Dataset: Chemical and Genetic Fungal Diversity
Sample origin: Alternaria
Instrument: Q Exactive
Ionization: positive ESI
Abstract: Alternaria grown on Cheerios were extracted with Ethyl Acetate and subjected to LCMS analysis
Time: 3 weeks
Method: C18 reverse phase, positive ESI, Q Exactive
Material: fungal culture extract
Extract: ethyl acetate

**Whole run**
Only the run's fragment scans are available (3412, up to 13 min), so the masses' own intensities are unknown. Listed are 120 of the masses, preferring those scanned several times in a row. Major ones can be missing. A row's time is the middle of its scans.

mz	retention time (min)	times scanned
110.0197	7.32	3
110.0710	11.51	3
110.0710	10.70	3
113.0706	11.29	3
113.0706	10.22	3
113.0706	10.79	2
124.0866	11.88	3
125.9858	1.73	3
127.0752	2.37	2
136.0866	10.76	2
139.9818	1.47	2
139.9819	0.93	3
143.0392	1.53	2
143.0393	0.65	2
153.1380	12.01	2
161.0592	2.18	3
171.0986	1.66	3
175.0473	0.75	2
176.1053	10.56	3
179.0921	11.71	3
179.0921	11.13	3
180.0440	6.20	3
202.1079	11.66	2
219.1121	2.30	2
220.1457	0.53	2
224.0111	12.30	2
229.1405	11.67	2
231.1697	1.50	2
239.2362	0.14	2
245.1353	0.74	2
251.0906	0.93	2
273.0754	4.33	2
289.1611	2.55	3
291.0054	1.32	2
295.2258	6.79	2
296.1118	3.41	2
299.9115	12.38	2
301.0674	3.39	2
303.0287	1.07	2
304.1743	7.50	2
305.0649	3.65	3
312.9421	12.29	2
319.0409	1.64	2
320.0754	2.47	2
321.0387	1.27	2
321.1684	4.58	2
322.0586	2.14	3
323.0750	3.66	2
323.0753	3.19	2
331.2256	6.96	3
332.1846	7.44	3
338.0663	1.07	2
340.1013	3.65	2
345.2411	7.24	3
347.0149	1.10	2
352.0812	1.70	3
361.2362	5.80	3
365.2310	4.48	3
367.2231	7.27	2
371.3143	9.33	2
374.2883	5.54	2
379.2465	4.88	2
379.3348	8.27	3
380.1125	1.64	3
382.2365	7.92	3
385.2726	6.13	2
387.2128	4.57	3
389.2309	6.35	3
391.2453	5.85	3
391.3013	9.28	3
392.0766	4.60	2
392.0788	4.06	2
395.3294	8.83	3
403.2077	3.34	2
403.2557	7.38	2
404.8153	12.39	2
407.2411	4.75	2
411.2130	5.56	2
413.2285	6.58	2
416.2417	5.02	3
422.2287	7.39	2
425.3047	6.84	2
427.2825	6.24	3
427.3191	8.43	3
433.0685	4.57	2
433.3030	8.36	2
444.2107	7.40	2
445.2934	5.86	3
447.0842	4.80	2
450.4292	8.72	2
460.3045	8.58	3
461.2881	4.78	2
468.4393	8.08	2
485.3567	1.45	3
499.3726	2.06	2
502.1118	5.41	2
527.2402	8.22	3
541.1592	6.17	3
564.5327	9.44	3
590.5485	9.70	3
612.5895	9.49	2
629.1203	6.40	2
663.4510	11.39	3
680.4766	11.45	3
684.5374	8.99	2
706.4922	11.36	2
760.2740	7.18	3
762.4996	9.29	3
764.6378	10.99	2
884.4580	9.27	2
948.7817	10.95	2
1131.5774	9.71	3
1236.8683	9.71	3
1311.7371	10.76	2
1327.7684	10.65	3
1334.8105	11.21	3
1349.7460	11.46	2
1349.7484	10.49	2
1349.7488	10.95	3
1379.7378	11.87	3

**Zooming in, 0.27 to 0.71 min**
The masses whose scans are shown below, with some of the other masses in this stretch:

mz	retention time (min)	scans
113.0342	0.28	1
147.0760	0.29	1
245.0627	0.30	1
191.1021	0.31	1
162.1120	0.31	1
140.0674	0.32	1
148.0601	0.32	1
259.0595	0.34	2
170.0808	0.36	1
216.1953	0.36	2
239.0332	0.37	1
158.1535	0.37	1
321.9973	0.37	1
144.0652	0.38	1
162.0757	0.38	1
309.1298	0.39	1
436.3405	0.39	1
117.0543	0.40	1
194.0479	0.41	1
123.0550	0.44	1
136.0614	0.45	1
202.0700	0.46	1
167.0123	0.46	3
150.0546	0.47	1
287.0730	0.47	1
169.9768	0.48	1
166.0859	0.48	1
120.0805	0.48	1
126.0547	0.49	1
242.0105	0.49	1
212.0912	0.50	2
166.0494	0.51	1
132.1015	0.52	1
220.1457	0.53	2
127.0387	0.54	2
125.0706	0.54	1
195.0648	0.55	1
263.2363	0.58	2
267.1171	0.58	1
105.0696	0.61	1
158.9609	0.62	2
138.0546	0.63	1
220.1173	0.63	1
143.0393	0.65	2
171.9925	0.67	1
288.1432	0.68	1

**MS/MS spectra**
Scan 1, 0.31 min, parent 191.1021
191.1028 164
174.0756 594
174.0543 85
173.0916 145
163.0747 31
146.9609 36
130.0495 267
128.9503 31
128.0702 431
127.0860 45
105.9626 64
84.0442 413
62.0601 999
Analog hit: Glutamylglycine | NC(CCC(=O)NCC(=O)O)C(=O)O | [M+H]+ | delta -13.9793 | +H2 -O. 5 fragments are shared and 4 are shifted. Formula C7H14N2O4, [M+H]+. The formula is firmer than the structure.
Fragment ions: 191.1028 C7H15N2O4+ precursor; 174.0756 C7H12NO4+ loss of NH3; 130.0495 C5H8NO3+ loss of C2H7NO; 128.0702 C6H10NO2+ loss of CH5NO2; 84.0442 C4H6NO+; 62.0601 C2H8NO+

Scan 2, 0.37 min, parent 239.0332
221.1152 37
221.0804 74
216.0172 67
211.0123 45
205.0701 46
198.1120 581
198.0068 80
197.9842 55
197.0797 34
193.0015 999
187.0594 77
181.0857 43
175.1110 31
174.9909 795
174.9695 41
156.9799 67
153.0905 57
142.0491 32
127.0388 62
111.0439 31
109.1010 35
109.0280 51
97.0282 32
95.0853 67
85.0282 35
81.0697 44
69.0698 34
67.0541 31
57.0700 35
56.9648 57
Likely metal adduct ion.

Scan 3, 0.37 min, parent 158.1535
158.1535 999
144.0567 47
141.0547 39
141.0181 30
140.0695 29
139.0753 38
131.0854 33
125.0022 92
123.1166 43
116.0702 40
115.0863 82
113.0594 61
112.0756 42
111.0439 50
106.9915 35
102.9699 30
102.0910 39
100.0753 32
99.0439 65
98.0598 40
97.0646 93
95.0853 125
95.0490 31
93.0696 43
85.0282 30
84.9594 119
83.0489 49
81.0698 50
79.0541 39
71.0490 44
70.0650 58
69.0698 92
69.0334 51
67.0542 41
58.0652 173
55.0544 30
Composition C9H20NO+; not identified further.

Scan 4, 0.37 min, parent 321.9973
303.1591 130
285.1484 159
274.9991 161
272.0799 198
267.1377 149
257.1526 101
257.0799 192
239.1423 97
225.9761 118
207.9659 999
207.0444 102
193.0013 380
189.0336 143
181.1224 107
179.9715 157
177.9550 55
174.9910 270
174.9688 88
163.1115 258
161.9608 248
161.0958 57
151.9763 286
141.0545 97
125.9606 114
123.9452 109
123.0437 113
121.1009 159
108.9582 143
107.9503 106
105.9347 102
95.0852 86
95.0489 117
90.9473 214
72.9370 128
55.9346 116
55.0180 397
Likely iron adduct ion: FeC9H14O9+.

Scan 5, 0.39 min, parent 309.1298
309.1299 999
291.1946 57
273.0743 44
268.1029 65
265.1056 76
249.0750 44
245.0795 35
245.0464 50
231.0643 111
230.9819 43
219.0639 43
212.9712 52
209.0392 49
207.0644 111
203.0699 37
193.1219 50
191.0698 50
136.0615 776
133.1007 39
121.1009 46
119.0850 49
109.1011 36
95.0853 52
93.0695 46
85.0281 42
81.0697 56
Ion C12H17N6O4+, likely [M+H]+ of C12H16N6O4; structure open. This scan alone may not settle the call.
Fragment ions: 309.1299 C12H17N6O4+ precursor; 268.1029 C10H14N5O4+ loss of C2H3N; 136.0615 C5H6N5+; 109.1011 C8H13+; 95.0853 C7H11+; 93.0695 C7H9+; 85.0281 C4H5O2+; 81.0697 C6H9+
Candidates for C12H16N6O4 [M+H]+, with the chance of each: 0.22 NECA, CCNC(=O)C1OC(n2cnc3c(N)ncnc32)C(O)C1O; 0.78 something else

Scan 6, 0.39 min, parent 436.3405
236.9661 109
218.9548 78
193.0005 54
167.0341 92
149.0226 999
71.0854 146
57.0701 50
Ion C26H46NO4+, likely [M+NH4]+ of C26H42O4; structure open. Likely class: Benzene and substituted derivatives.
Fragment ions: 167.0341 C8H7O4+; 149.0226 C8H5O3+; 71.0854 C5H11+; 57.0701 C4H9+
Candidates for C26H42O4 [M+NH4]+, with the chance of each: 0.11 Dinonyl phthalate, CCCCCCCCCOC(=O)c1ccccc1C(=O)OCCCCCCCCC; 0.05 Octyl decyl phthalate, CCCCCCCCCCOC(=O)c1ccccc1C(=O)OCCCCCCCC; 0.04 1-O-heptyl 2-O-undecyl benzene-1,2-dicarboxylate, CCCCCCCCCCCOC(=O)c1ccccc1C(=O)OCCCCCCC; 0.03 bis(2-ethylheptyl) benzene-1,2-dicarboxylate, CCCCCC(CC)COC(=O)c1ccccc1C(=O)OCC(CC)CCCCC; 0.77 something else

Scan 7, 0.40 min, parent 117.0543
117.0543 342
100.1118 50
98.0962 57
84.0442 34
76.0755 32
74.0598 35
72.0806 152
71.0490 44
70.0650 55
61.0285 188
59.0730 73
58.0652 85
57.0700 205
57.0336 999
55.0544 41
Ion C5H9O3+, likely [M+H]+ of C5H8O3; structure open.
Fragment ions: 117.0543 C5H9O3+ precursor; 71.0490 C4H7O+ loss of CH2O2; 61.0285 C2H5O2+ loss of C3H4O; 57.0336 C3H5O+ loss of C2H4O2; 55.0544 C4H7+ loss of CH2O3

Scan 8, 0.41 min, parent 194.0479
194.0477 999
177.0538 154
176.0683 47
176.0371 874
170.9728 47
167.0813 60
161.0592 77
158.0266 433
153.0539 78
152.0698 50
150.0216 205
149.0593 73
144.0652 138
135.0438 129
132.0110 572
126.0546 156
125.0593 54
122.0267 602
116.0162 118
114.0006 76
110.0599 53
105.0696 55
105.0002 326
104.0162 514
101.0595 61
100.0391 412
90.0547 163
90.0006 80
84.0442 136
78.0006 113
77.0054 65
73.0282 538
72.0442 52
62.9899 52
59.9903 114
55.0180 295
Tentative composition C6H12NO4S+.
Fragment ions: 194.0477 C6H12NO4S+ precursor; 176.0371 C6H10NO3S+ loss of H2O; 158.0266 C6H8NO2S+ loss of 2 H2O; 150.0216 C4H8NO3S+ loss of C2H4O; 144.0652 C6H10NO3+ loss of H2OS; 132.0110 C4H6NO2S+ loss of C2H6O2; 126.0546 C6H8NO2+; 122.0267 C3H8NO2S+ loss of C3H4O2; 116.0162 C4H6NOS+ loss of C2H6O3; 114.0006 C4H4NOS+; 110.0599 C6H8NO+; 105.0002 C3H5O2S+ loss of C3H7NO2; 104.0162 C3H6NOS+ loss of C3H6O3; 101.0595 C5H9O2+ loss of CH3NO2S; 100.0391 C4H6NO2+ loss of C2H6O2S; 90.0547 C3H8NO2+; 90.0006 C2H4NOS+; 84.0442 C4H6NO+; 78.0006 CH4NOS+; 77.0054 C2H5OS+; 73.0282 C3H5O2+; 72.0442 C3H6NO+; 62.9899 CH3OS+; 59.9903 CH2NS+; 55.0180 C3H3O+

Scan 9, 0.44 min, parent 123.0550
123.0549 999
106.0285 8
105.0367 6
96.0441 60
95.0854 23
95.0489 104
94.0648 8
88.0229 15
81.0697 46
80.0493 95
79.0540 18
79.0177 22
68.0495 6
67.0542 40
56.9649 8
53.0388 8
Composition C6H7N2O+; not identified further. Likely class: Pyridines and derivatives.
Fragment ions: 123.0549 C6H7N2O+ precursor; 106.0285 C6H4NO+ loss of NH3; 96.0441 C5H6NO+ loss of HCN; 80.0493 C5H6N+ loss of HNCO; 79.0177 C5H3O+ loss of CH4N2; 68.0495 C4H6N+ loss of C2HNO; 67.0542 C5H7+ loss of CN2O; 53.0388 C4H5+ loss of C2H2N2O

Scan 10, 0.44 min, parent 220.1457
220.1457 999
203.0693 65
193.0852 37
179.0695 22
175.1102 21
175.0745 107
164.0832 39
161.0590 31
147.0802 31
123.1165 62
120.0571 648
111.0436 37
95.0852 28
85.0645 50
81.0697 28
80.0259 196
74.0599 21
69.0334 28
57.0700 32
Ion C11H23ClNO+, likely [M+H]+ of C11H22ClNO; structure open.
Fragment ions: 220.1457 C11H23ClNO+ precursor; 164.0832 C7H15ClNO+ loss of C4H8; 123.1165 C9H15+; 120.0571 C5H11ClN+; 95.0852 C7H11+; 85.0645 C5H9O+; 81.0697 C6H9+; 80.0259 C2H7ClN+; 69.0334 C4H5O+; 57.0700 C4H9+
Candidates for C11H22ClNO [M+H]+, with the chance of each: 0.21 CC1(C)CC(O)CC(C)(C)N1CCCl (in silico); 0.79 something else

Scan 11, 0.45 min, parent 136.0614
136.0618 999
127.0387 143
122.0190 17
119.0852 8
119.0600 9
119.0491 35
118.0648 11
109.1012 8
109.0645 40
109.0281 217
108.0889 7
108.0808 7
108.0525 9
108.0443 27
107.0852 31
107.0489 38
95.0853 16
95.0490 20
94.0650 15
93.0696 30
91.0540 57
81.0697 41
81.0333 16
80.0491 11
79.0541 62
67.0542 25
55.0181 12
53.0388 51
Tentative composition C5H6N5+.

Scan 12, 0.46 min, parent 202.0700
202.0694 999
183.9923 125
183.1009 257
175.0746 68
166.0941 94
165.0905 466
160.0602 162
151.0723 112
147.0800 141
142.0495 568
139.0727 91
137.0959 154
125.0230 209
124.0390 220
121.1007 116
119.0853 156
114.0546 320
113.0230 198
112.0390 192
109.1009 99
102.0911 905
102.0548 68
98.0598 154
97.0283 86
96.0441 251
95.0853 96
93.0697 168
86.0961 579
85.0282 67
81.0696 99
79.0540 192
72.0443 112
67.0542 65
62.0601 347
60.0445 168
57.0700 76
Tentative composition C8H12NO5+.
Fragment ions: 202.0694 C8H12NO5+ precursor; 160.0602 C6H10NO4+ loss of C2H2O; 142.0495 C6H8NO3+ loss of C2H4O2; 125.0230 C6H5O3+ loss of C2H7NO2; 124.0390 C6H6NO2+ loss of C2H6O3; 114.0546 C5H8NO2+ loss of C3H4O3; 113.0230 C5H5O3+ loss of C3H7NO2; 112.0390 C5H6NO2+ loss of C3H6O3; 102.0911 C5H12NO+ loss of C3O4; 102.0548 C4H8NO2+; 98.0598 C5H8NO+; 97.0283 C5H5O2+; 96.0441 C5H6NO+; 95.0853 C7H11+; 93.0697 C7H9+; 86.0961 C5H12N+; 85.0282 C4H5O2+; 81.0696 C6H9+; 79.0540 C6H7+; 72.0443 C3H6NO+; 67.0542 C5H7+; 62.0601 C2H8NO+; 60.0445 C2H6NO+; 57.0700 C4H9+
Candidates for C8H13NO6 [M+H-H2O]+, with the chance of each: 0.17 CC(=O)NC1C(=O)OC(CO)C(O)C1O; 0.83 something else

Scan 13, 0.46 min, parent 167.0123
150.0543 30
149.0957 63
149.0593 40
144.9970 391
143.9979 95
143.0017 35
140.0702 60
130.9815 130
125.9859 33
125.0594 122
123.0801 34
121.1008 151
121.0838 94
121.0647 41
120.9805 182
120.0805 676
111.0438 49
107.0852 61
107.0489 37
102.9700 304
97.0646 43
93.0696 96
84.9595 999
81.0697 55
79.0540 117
Likely inorganic or metal-containing ion. This scan alone may not settle the call.

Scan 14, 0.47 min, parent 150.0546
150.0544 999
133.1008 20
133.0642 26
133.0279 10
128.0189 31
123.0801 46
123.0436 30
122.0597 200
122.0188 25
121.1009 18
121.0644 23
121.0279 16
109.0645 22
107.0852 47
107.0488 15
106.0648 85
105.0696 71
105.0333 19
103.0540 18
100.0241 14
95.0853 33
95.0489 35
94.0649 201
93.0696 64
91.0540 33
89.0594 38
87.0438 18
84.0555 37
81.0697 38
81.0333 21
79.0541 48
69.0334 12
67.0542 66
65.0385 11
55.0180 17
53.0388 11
Composition C8H8NO2+; not identified further.
Fragment ions: 150.0544 C8H8NO2+ precursor; 133.0279 C8H5O2+ loss of NH3; 123.0436 C7H7O2+ loss of HCN; 122.0597 C7H8NO+ loss of CO; 121.0279 C7H5O2+ loss of CH3N; 107.0488 C7H7O+ loss of HNCO; 106.0648 C7H8N+ loss of CO2; 105.0333 C7H5O+ loss of CH3NO; 95.0489 C6H7O+ loss of C2HNO; 94.0649 C6H8N+ loss of C2O2; 91.0540 C7H7+ loss of CHNO2; 81.0333 C5H5O+ loss of C3H3NO; 79.0541 C6H7+ loss of C2HNO2; 69.0334 C4H5O+ loss of C4H3NO; 67.0542 C5H7+ loss of C3HNO2; 65.0385 C5H5+ loss of C3H3NO2; 55.0180 C3H3O+ loss of C5H5NO; 53.0388 C4H5+ loss of C4H3NO2
Candidates for C8H9NO3 [M+H-H2O]+, with the chance of each: 0.26 Pyridoxal, Cc1ncc(CO)c(C=O)c1O; 0.74 something else

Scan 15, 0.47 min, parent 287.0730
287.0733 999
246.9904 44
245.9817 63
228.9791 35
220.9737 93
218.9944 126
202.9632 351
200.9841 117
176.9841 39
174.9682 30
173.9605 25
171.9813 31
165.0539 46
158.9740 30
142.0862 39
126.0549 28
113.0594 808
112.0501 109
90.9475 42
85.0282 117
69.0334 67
Tentative composition C10H16NaO8+. This ion alone may not settle the call.
Fragment ions: 287.0733 C10H16NaO8+ precursor; 165.0539 C9H9O3+; 113.0594 C6H9O2+; 85.0282 C4H5O2+; 69.0334 C4H5O+

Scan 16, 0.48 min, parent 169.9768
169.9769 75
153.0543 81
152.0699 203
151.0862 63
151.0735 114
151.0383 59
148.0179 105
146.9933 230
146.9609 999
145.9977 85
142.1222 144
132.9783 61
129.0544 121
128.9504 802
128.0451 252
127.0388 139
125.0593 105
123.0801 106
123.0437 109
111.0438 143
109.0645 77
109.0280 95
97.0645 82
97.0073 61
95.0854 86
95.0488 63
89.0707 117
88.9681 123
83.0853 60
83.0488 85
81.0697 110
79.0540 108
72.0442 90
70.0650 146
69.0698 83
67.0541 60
Likely iron adduct ion: FeC4H6N2O2+.

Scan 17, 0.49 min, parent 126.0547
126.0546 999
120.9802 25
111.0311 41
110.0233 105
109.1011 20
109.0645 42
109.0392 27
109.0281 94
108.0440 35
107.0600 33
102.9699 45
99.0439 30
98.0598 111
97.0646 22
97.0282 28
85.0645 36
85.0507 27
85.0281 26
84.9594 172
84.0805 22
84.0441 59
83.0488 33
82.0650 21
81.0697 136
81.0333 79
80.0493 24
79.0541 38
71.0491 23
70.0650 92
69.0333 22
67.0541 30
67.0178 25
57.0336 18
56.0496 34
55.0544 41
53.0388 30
Composition C6H8NO2+; not identified further.
Fragment ions: 126.0546 C6H8NO2+ precursor; 111.0311 C5H5NO2+•; 110.0233 C5H4NO2+ loss of CH4; 109.0281 C6H5O2+ loss of NH3; 108.0440 C6H6NO+ loss of H2O; 99.0439 C5H7O2+ loss of HCN; 98.0598 C5H8NO+ loss of CO; 97.0282 C5H5O2+ loss of CH3N; 85.0281 C4H5O2+ loss of C2H3N; 84.0441 C4H6NO+ loss of C2H2O; 83.0488 C5H7O+ loss of HNCO; 82.0650 C5H8N+ loss of CO2; 81.0333 C5H5O+ loss of CH3NO; 80.0493 C5H6N+ loss of CH2O2; 71.0491 C4H7O+ loss of C2HNO; 70.0650 C4H8N+ loss of C2O2; 69.0333 C4H5O+ loss of C2H3NO; 67.0541 C5H7+ loss of CHNO2; 67.0178 C4H3O+ loss of C2H5NO; 57.0336 C3H5O+ loss of C3H3NO; 56.0496 C3H6N+ loss of C3H2O2; 55.0544 C4H7+ loss of C2HNO2; 53.0388 C4H5+ loss of C2H3NO2

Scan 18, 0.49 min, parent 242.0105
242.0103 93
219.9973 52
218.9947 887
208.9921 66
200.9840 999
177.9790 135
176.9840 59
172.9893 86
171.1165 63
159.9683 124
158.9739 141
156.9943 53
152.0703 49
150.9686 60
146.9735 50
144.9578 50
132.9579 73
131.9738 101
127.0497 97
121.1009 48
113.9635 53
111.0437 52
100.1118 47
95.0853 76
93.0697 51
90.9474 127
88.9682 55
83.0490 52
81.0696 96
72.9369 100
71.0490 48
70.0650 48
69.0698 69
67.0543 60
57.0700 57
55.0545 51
Likely inorganic or metal-containing ion.

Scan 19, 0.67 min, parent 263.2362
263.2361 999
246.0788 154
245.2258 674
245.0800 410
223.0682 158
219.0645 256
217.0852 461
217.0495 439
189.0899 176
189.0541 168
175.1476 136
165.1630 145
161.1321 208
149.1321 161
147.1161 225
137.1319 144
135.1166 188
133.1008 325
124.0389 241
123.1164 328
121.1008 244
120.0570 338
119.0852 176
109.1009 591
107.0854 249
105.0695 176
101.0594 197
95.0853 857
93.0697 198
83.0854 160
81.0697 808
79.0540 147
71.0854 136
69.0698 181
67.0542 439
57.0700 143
Composition C18H31O+; not identified further.
Fragment ions: 263.2361 C18H31O+ precursor; 245.2258 C18H29+ loss of H2O; 175.1476 C13H19+ loss of C5H12O; 165.1630 C12H21+ loss of C6H10O; 161.1321 C12H17+; 149.1321 C11H17+; 147.1161 C11H15+; 137.1319 C10H17+; 135.1166 C10H15+; 133.1008 C10H13+; 123.1164 C9H15+; 121.1008 C9H13+; 119.0852 C9H11+; 109.1009 C8H13+; 107.0854 C8H11+; 105.0695 C8H9+; 95.0853 C7H11+; 93.0697 C7H9+; 83.0854 C6H11+; 81.0697 C6H9+; 79.0540 C6H7+; 71.0854 C5H11+; 69.0698 C5H9+; 67.0542 C5H7+; 57.0700 C4H9+

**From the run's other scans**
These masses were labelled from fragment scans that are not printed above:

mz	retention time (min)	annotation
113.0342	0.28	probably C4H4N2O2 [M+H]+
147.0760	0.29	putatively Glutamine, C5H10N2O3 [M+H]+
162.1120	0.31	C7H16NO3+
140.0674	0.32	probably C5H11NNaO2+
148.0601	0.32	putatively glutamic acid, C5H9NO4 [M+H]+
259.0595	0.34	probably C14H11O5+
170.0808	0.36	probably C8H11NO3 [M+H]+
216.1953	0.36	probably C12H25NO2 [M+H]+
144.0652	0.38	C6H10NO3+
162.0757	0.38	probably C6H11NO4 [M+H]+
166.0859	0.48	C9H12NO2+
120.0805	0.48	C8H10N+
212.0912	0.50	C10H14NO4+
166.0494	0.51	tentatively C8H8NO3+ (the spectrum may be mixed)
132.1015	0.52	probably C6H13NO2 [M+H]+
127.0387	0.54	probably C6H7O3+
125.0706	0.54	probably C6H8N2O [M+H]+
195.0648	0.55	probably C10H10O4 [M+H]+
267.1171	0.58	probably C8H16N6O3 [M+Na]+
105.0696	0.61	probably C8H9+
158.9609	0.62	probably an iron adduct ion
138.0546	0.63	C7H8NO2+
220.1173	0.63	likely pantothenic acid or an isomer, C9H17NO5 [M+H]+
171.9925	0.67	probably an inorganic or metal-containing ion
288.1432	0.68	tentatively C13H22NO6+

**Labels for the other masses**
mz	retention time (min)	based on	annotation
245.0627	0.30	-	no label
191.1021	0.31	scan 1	probably C7H14N2O4 [M+H]+
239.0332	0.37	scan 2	probably a metal adduct ion
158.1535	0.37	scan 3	probably C9H20NO+
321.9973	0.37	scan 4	probably an iron adduct ion
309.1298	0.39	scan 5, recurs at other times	probably C12H16N6O4 [M+H]+ (perhaps background, or a peak's tail)
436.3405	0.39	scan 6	probably C26H42O4 [M+NH4]+
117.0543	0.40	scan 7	probably C5H8O3 [M+H]+
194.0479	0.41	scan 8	tentatively C6H12NO4S+
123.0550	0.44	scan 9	C6H7N2O+
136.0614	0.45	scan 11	tentatively C5H6N5+
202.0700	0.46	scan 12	tentatively C8H12NO5+
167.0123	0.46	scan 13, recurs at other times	probably an inorganic or metal-containing ion (perhaps background, or a peak's tail)
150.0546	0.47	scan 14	C8H8NO2+
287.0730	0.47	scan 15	tentatively C10H16NaO8+
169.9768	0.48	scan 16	probably an iron adduct ion
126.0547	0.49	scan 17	C6H8NO2+
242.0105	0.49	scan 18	probably an inorganic or metal-containing ion
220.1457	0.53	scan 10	probably C11H22ClNO [M+H]+
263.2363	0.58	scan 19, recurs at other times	C18H31O+ (perhaps background, or a peak's tail)
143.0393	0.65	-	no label